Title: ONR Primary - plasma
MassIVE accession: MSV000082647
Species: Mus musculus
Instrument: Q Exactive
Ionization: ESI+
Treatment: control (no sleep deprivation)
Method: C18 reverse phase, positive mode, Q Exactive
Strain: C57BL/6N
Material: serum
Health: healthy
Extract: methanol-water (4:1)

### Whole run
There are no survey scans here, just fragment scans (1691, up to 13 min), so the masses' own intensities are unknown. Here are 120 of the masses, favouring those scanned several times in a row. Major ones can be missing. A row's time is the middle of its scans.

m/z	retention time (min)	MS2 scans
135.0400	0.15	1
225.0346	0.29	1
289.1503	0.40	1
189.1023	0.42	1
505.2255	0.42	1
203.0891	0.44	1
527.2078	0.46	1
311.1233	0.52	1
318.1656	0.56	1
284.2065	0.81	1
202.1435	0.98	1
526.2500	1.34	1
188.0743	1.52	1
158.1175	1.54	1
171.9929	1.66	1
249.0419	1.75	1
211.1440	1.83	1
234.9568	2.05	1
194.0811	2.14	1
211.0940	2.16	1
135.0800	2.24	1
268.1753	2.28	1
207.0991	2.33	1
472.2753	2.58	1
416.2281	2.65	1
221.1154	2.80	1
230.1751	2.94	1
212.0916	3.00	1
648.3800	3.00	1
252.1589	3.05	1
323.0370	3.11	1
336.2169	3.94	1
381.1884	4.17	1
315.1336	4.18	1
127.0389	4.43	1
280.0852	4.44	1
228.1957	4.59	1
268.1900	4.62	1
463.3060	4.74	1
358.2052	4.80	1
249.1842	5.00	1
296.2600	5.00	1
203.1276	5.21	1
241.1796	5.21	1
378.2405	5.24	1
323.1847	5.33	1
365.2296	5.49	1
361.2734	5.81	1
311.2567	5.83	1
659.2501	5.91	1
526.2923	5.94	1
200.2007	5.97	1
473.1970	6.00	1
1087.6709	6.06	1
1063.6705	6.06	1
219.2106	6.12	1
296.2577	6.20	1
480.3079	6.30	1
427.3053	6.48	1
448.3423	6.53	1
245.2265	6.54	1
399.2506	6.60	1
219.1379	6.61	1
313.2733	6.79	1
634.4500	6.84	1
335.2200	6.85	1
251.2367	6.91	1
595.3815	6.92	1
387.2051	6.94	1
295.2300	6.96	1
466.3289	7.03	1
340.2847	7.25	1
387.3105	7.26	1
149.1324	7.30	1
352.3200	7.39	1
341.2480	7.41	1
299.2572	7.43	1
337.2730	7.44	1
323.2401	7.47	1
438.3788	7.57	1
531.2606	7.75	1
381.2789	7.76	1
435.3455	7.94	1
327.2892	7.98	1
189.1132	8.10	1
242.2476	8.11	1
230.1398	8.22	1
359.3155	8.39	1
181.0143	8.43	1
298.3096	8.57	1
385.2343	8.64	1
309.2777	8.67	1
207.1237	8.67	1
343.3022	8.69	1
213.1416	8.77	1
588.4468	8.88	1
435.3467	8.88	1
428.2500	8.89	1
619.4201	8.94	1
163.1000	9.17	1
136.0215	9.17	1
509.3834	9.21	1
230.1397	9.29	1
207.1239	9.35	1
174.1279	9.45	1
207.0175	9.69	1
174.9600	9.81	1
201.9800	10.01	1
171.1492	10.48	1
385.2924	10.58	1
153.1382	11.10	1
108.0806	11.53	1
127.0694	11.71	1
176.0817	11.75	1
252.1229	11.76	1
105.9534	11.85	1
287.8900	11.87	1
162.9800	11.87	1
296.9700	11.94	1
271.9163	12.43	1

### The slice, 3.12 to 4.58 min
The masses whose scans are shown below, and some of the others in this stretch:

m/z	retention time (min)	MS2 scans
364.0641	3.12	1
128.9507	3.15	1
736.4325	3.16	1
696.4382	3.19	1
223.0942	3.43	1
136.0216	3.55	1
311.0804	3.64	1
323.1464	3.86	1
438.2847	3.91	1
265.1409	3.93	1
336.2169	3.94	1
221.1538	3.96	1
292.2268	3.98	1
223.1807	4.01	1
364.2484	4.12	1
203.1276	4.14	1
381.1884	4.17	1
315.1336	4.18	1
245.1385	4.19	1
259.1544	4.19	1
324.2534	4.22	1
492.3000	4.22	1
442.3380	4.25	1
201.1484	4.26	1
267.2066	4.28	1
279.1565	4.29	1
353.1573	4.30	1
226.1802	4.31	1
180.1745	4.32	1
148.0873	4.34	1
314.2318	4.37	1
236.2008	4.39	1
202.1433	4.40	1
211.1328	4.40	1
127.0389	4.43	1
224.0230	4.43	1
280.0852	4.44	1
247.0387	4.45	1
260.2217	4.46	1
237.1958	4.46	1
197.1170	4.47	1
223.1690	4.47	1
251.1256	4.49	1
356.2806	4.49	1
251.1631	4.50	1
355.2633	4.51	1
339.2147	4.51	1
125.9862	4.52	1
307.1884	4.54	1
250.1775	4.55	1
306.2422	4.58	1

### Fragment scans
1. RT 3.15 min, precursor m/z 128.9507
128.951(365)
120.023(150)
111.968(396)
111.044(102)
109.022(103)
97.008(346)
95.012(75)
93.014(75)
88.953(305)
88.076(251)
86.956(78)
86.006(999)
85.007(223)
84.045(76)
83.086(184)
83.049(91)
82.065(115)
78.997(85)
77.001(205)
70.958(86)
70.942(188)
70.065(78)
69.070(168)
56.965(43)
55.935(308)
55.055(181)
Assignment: Ion formula probably C2H3Cl2O2+. The call may need more than this one scan. Some main peaks are unassigned, so the spectrum may be mixed.

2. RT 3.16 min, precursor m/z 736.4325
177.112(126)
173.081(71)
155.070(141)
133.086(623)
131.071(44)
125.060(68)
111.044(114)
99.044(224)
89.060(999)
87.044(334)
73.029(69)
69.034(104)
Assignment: Ion C32H66NO17+, likely [M+NH4]+ of C32H62O17; structure open.
Structure candidates for C32H62O17 [M+NH4]+, most likely first:
- 0.12 OCCOCCOCCOCCOCCOCCOCCOC1COC2C(OCCOCCOCCOCCOCCOCCO)COC12 (in silico)
- 0.88 none of these
Peak formulas, by exact mass:
- 69.034 C4H5O+
- 73.029 C3H5O2+
- 87.044 C4H7O2+
- 89.060 C4H9O2+
- 99.044 C5H7O2+
- 111.044 C6H7O2+
- 125.060 C7H9O2+
- 131.071 C6H11O3+
- 133.086 C6H13O3+
- 155.070 C8H11O3+
- 173.081 C8H13O4+
- 177.112 C8H17O4+

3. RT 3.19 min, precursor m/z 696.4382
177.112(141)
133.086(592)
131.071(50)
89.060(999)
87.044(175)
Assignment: [M+NH4]+ of C30H62O16, probably HO-PEG15-OH, OCCOCCOCCOCCOCCOCCOCCOCCOCCOCCOCCOCCOCCOCCOCCO. Likely class: Organooxygen compounds.
Structure candidates for C30H62O16 [M+NH4]+, most likely first:
- 0.89 HO-PEG15-OH, OCCOCCOCCOCCOCCOCCOCCOCCOCCOCCOCCOCCOCCOCCOCCO
- 0.11 none of these
Peak formulas, by exact mass:
- 87.044 C4H7O2+
- 89.060 C4H9O2+
- 131.071 C6H11O3+
- 133.086 C6H13O3+
- 177.112 C8H17O4+

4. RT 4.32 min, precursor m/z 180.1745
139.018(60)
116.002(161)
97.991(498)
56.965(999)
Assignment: Ion formula C12H22N+; adduct and structure open. May be an in-source fragment. Some main peaks are unassigned, so the spectrum may be mixed.

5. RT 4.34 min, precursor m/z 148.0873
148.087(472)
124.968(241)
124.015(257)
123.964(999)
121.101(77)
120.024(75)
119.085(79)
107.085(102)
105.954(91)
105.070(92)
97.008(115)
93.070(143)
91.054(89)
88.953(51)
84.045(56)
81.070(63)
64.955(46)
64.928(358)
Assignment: Ion formula probably C8H10N3+. The call may need more than this one scan. Some main peaks are unassigned, so the spectrum may be mixed.

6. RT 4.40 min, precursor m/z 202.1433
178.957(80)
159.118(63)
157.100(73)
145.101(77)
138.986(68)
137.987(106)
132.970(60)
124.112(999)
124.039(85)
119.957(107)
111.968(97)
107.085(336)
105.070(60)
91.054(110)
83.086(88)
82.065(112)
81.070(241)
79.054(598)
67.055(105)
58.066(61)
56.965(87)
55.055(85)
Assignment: Ion C10H20NO3+, likely [M+H]+ of C10H19NO3; structure open.
Peak formulas, by exact mass:
- 55.055 C4H7+ (loss of C6H13NO3)
- 58.066 C3H8N+ (loss of C7H12O3)
- 67.055 C5H7+ (loss of C5H13NO3)
- 79.054 C6H7+
- 81.070 C6H9+ (loss of C4H11NO3)
- 82.065 C5H8N+ (loss of C5H12O3)
- 83.086 C6H11+ (loss of C4H9NO3)
- 91.054 C7H7+
- 105.070 C8H9+
- 107.085 C8H11+
- 124.112 C8H14N+ (loss of C2H6O3)

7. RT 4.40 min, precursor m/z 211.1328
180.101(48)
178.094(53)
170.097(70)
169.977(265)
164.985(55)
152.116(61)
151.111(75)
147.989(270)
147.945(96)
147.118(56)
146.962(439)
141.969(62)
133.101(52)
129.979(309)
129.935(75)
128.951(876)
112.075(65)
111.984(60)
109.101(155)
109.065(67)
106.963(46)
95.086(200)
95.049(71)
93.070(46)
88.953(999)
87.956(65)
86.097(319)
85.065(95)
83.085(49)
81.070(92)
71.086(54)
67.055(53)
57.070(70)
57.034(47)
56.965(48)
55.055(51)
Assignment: By mass alone: 133.101 C10H13+, 109.101 C8H13+, 109.065 C7H9O+, 95.086 C7H11+, 95.049 C6H7O+, 86.097 C5H12N+, 85.065 C5H9O+, 81.070 C6H9+, 71.086 C5H11+, 67.055 C5H7+, 57.070 C4H9+, 55.055 C4H7+. Possible markers: 86.097 (leucine or isoleucine immonium).

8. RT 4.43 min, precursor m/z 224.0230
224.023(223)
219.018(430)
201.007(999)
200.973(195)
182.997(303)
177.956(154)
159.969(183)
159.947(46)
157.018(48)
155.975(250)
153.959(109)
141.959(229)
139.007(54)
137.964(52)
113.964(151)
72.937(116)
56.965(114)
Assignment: Reads as inorganic or metal-containing ion. This scan alone may not settle the call.

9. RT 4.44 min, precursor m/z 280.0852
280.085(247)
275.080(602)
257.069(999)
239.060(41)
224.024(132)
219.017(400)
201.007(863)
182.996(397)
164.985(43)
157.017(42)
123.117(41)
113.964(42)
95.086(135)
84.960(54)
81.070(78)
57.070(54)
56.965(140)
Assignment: Reads as metal adduct ion.

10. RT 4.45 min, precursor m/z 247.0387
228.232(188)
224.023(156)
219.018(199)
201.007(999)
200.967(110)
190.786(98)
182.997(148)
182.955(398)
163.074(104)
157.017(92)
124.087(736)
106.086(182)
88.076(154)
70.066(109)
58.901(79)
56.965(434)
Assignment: By mass alone: 88.076 C4H10NO+, 70.066 C4H8N+.

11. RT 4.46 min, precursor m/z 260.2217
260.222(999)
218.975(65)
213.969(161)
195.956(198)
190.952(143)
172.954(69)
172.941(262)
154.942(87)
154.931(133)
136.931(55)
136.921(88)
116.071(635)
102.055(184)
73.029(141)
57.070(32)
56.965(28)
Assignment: Likely CCCCCCCCCCNC(C(=O)O)C(C)O or a close isomer (C14H29NO3, [M+H]+).

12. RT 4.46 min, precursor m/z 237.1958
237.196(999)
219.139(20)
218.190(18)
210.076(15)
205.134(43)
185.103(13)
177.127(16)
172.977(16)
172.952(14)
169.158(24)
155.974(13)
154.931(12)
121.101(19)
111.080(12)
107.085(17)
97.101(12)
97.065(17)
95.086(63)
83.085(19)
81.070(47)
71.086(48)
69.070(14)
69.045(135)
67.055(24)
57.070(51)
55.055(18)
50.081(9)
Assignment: Ion C14H25N2O+, likely [M+H]+ of C14H24N2O; structure open.
Structure candidates for C14H24N2O [M+H]+, most likely first:
- 0.19 CCCCCCCCC(=O)CCn1ccnc1 (in silico)
- 0.81 none of these
Peak formulas, by exact mass:
- 55.055 C4H7+ (loss of C10H18N2O)
- 57.070 C4H9+ (loss of C10H16N2O)
- 67.055 C5H7+ (loss of C9H18N2O)
- 69.045 C3H5N2+ (loss of C11H20O)
- 69.070 C5H9+ (loss of C9H16N2O)
- 71.086 C5H11+ (loss of C9H14N2O)
- 81.070 C6H9+ (loss of C8H16N2O)
- 83.085 C6H11+ (loss of C8H14N2O)
- 95.086 C7H11+ (loss of C7H14N2O)
- 97.065 C6H9O+ (loss of C8H16N2)
- 97.101 C7H13+ (loss of C7H12N2O)
- 107.085 C8H11+ (loss of C6H14N2O)
- 111.080 C7H11O+ (loss of C7H14N2)
- 121.101 C9H13+ (loss of C5H12N2O)
- 169.158 C11H21O+ (loss of C3H4N2)
- 177.127 C12H17O+ (loss of C2H8N2)
- 237.196 C14H25N2O+ precursor

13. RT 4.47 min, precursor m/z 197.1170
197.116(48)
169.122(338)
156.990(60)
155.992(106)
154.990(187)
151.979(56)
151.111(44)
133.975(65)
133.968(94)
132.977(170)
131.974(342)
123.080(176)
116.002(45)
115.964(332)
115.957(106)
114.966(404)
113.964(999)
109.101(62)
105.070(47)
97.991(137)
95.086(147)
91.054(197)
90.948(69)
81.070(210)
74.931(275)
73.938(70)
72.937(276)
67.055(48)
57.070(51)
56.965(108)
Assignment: Ion formula probably C11H17O3+. The call may need more than this one scan. Some main peaks are unassigned, so the spectrum may be mixed.

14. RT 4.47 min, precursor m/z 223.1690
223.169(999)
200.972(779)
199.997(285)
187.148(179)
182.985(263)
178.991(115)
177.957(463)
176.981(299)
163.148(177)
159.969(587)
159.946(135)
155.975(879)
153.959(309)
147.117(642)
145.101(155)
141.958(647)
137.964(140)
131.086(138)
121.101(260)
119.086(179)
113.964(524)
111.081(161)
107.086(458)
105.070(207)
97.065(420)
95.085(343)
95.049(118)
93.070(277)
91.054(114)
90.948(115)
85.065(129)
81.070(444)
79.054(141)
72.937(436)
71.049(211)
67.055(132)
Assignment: Ion formula probably C14H23O2+. Some main peaks are unassigned, so the spectrum may be mixed.

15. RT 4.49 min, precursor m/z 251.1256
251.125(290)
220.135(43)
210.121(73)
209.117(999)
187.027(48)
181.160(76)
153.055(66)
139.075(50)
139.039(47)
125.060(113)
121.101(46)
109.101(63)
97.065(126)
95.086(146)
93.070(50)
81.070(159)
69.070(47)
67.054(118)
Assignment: Ion C12H20NaO4+, likely [M+Na]+ of C12H20O4; structure open. This scan alone may not settle the call.
Peak formulas, by exact mass:
- 67.054 C5H7+ (loss of C7H13NaO4)
- 69.070 C5H9+ (loss of C7H11NaO4)
- 81.070 C6H9+ (loss of C6H11NaO4)
- 93.070 C7H9+ (loss of C5H11NaO4)
- 95.086 C7H11+ (loss of C5H9NaO4)
- 97.065 C6H9O+ (loss of C6H11NaO3)
- 109.101 C8H13+ (loss of C4H7NaO4)
- 121.101 C9H13+ (loss of C3H7NaO4)
- 125.060 C7H9O2+ (loss of C5H11NaO2)
- 139.039 C7H7O3+
- 139.075 C8H11O2+ (loss of C4H9NaO2)
- 153.055 C8H9O3+
- 209.117 C12H17O3+
- 251.125 C12H20NaO4+ precursor

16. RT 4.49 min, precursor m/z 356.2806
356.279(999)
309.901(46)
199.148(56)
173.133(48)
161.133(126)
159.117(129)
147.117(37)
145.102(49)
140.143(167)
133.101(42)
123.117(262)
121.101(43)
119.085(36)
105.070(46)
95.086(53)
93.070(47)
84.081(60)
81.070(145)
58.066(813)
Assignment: Ion C20H38NO4+, likely [M+H]+ of C20H37NO4; structure open. This scan alone may not settle the call.
Peak formulas, by exact mass:
- 58.066 C3H8N+
- 81.070 C6H9+
- 84.081 C5H10N+
- 93.070 C7H9+
- 95.086 C7H11+
- 105.070 C8H9+
- 119.085 C9H11+
- 121.101 C9H13+
- 123.117 C9H15+
- 133.101 C10H13+
- 140.143 C9H18N+
- 145.102 C11H13+
- 147.117 C11H15+
- 159.117 C12H15+
- 161.133 C12H17+
- 173.133 C13H17+
- 356.279 C20H38NO4+ precursor

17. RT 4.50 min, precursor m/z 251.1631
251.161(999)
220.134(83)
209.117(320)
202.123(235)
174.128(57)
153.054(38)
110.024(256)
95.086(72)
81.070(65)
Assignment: Mass differences fit C3H6 to 209.117. By mass alone: 174.128 C12H16N+, 153.054 C8H9O3+, 95.086 C7H11+, 81.070 C6H9+.

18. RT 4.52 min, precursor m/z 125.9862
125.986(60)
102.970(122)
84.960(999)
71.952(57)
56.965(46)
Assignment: Likely calcium adduct ion: CaC3H4NO2+.

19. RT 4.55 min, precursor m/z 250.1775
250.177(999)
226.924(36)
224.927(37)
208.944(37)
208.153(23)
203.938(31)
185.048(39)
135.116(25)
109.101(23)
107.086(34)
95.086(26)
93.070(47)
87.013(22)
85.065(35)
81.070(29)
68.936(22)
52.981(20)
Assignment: Ion formula C13H25NNaO2+; adduct and structure open. This ion alone may not settle the call.

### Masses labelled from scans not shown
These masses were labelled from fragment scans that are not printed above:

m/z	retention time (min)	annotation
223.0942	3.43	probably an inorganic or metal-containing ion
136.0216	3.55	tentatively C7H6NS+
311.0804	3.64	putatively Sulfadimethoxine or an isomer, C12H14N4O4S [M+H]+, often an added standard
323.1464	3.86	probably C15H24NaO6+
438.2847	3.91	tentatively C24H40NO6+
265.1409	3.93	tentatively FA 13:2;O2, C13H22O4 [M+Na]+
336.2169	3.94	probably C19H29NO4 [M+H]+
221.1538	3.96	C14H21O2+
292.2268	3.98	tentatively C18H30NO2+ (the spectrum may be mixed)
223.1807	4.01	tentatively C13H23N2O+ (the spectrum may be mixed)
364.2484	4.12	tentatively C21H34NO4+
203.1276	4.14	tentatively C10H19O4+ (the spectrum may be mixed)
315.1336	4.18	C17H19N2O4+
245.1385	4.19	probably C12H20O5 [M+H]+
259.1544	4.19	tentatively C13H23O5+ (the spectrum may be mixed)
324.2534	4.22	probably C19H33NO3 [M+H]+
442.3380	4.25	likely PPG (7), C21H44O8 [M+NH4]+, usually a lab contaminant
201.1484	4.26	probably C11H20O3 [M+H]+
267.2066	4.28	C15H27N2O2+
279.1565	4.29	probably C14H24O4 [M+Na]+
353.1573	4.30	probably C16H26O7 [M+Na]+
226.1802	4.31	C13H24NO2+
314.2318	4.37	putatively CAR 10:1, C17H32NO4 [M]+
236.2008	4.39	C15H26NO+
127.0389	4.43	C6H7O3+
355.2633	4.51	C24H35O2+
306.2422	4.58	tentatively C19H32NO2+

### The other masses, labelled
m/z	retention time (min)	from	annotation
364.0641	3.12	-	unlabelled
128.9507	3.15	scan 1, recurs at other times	tentatively C2H3Cl2O2+ (the spectrum may be mixed) (perhaps background, or a peak's tail)
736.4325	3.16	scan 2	probably C32H62O17 [M+NH4]+, in a PEG-type series, so probably a contaminant
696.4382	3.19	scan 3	likely HO-PEG15-OH, C30H62O16 [M+NH4]+, usually a lab contaminant
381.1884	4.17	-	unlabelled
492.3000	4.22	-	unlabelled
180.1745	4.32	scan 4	probably C12H22N+ (the spectrum may be mixed)
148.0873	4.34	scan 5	tentatively C8H10N3+ (the spectrum may be mixed)
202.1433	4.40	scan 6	probably C10H19NO3 [M+H]+
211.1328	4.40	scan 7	unlabelled
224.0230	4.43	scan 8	probably an inorganic or metal-containing ion
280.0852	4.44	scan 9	probably a metal adduct ion
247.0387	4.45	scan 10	unlabelled
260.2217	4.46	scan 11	likely CCCCCCCCCCNC(C(=O)O)C(C)O or an isomer, C14H29NO3 [M+H]+
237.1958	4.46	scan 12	probably C14H24N2O [M+H]+
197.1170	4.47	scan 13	tentatively C11H17O3+ (the spectrum may be mixed)
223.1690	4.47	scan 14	tentatively C14H23O2+ (the spectrum may be mixed)
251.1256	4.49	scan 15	probably C12H20O4 [M+Na]+
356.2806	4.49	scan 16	probably C20H37NO4 [M+H]+
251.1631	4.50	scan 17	unlabelled
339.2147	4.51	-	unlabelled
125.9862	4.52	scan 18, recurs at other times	probably a calcium adduct ion (perhaps background, or a peak's tail)
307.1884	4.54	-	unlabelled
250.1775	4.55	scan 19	probably C13H25NNaO2+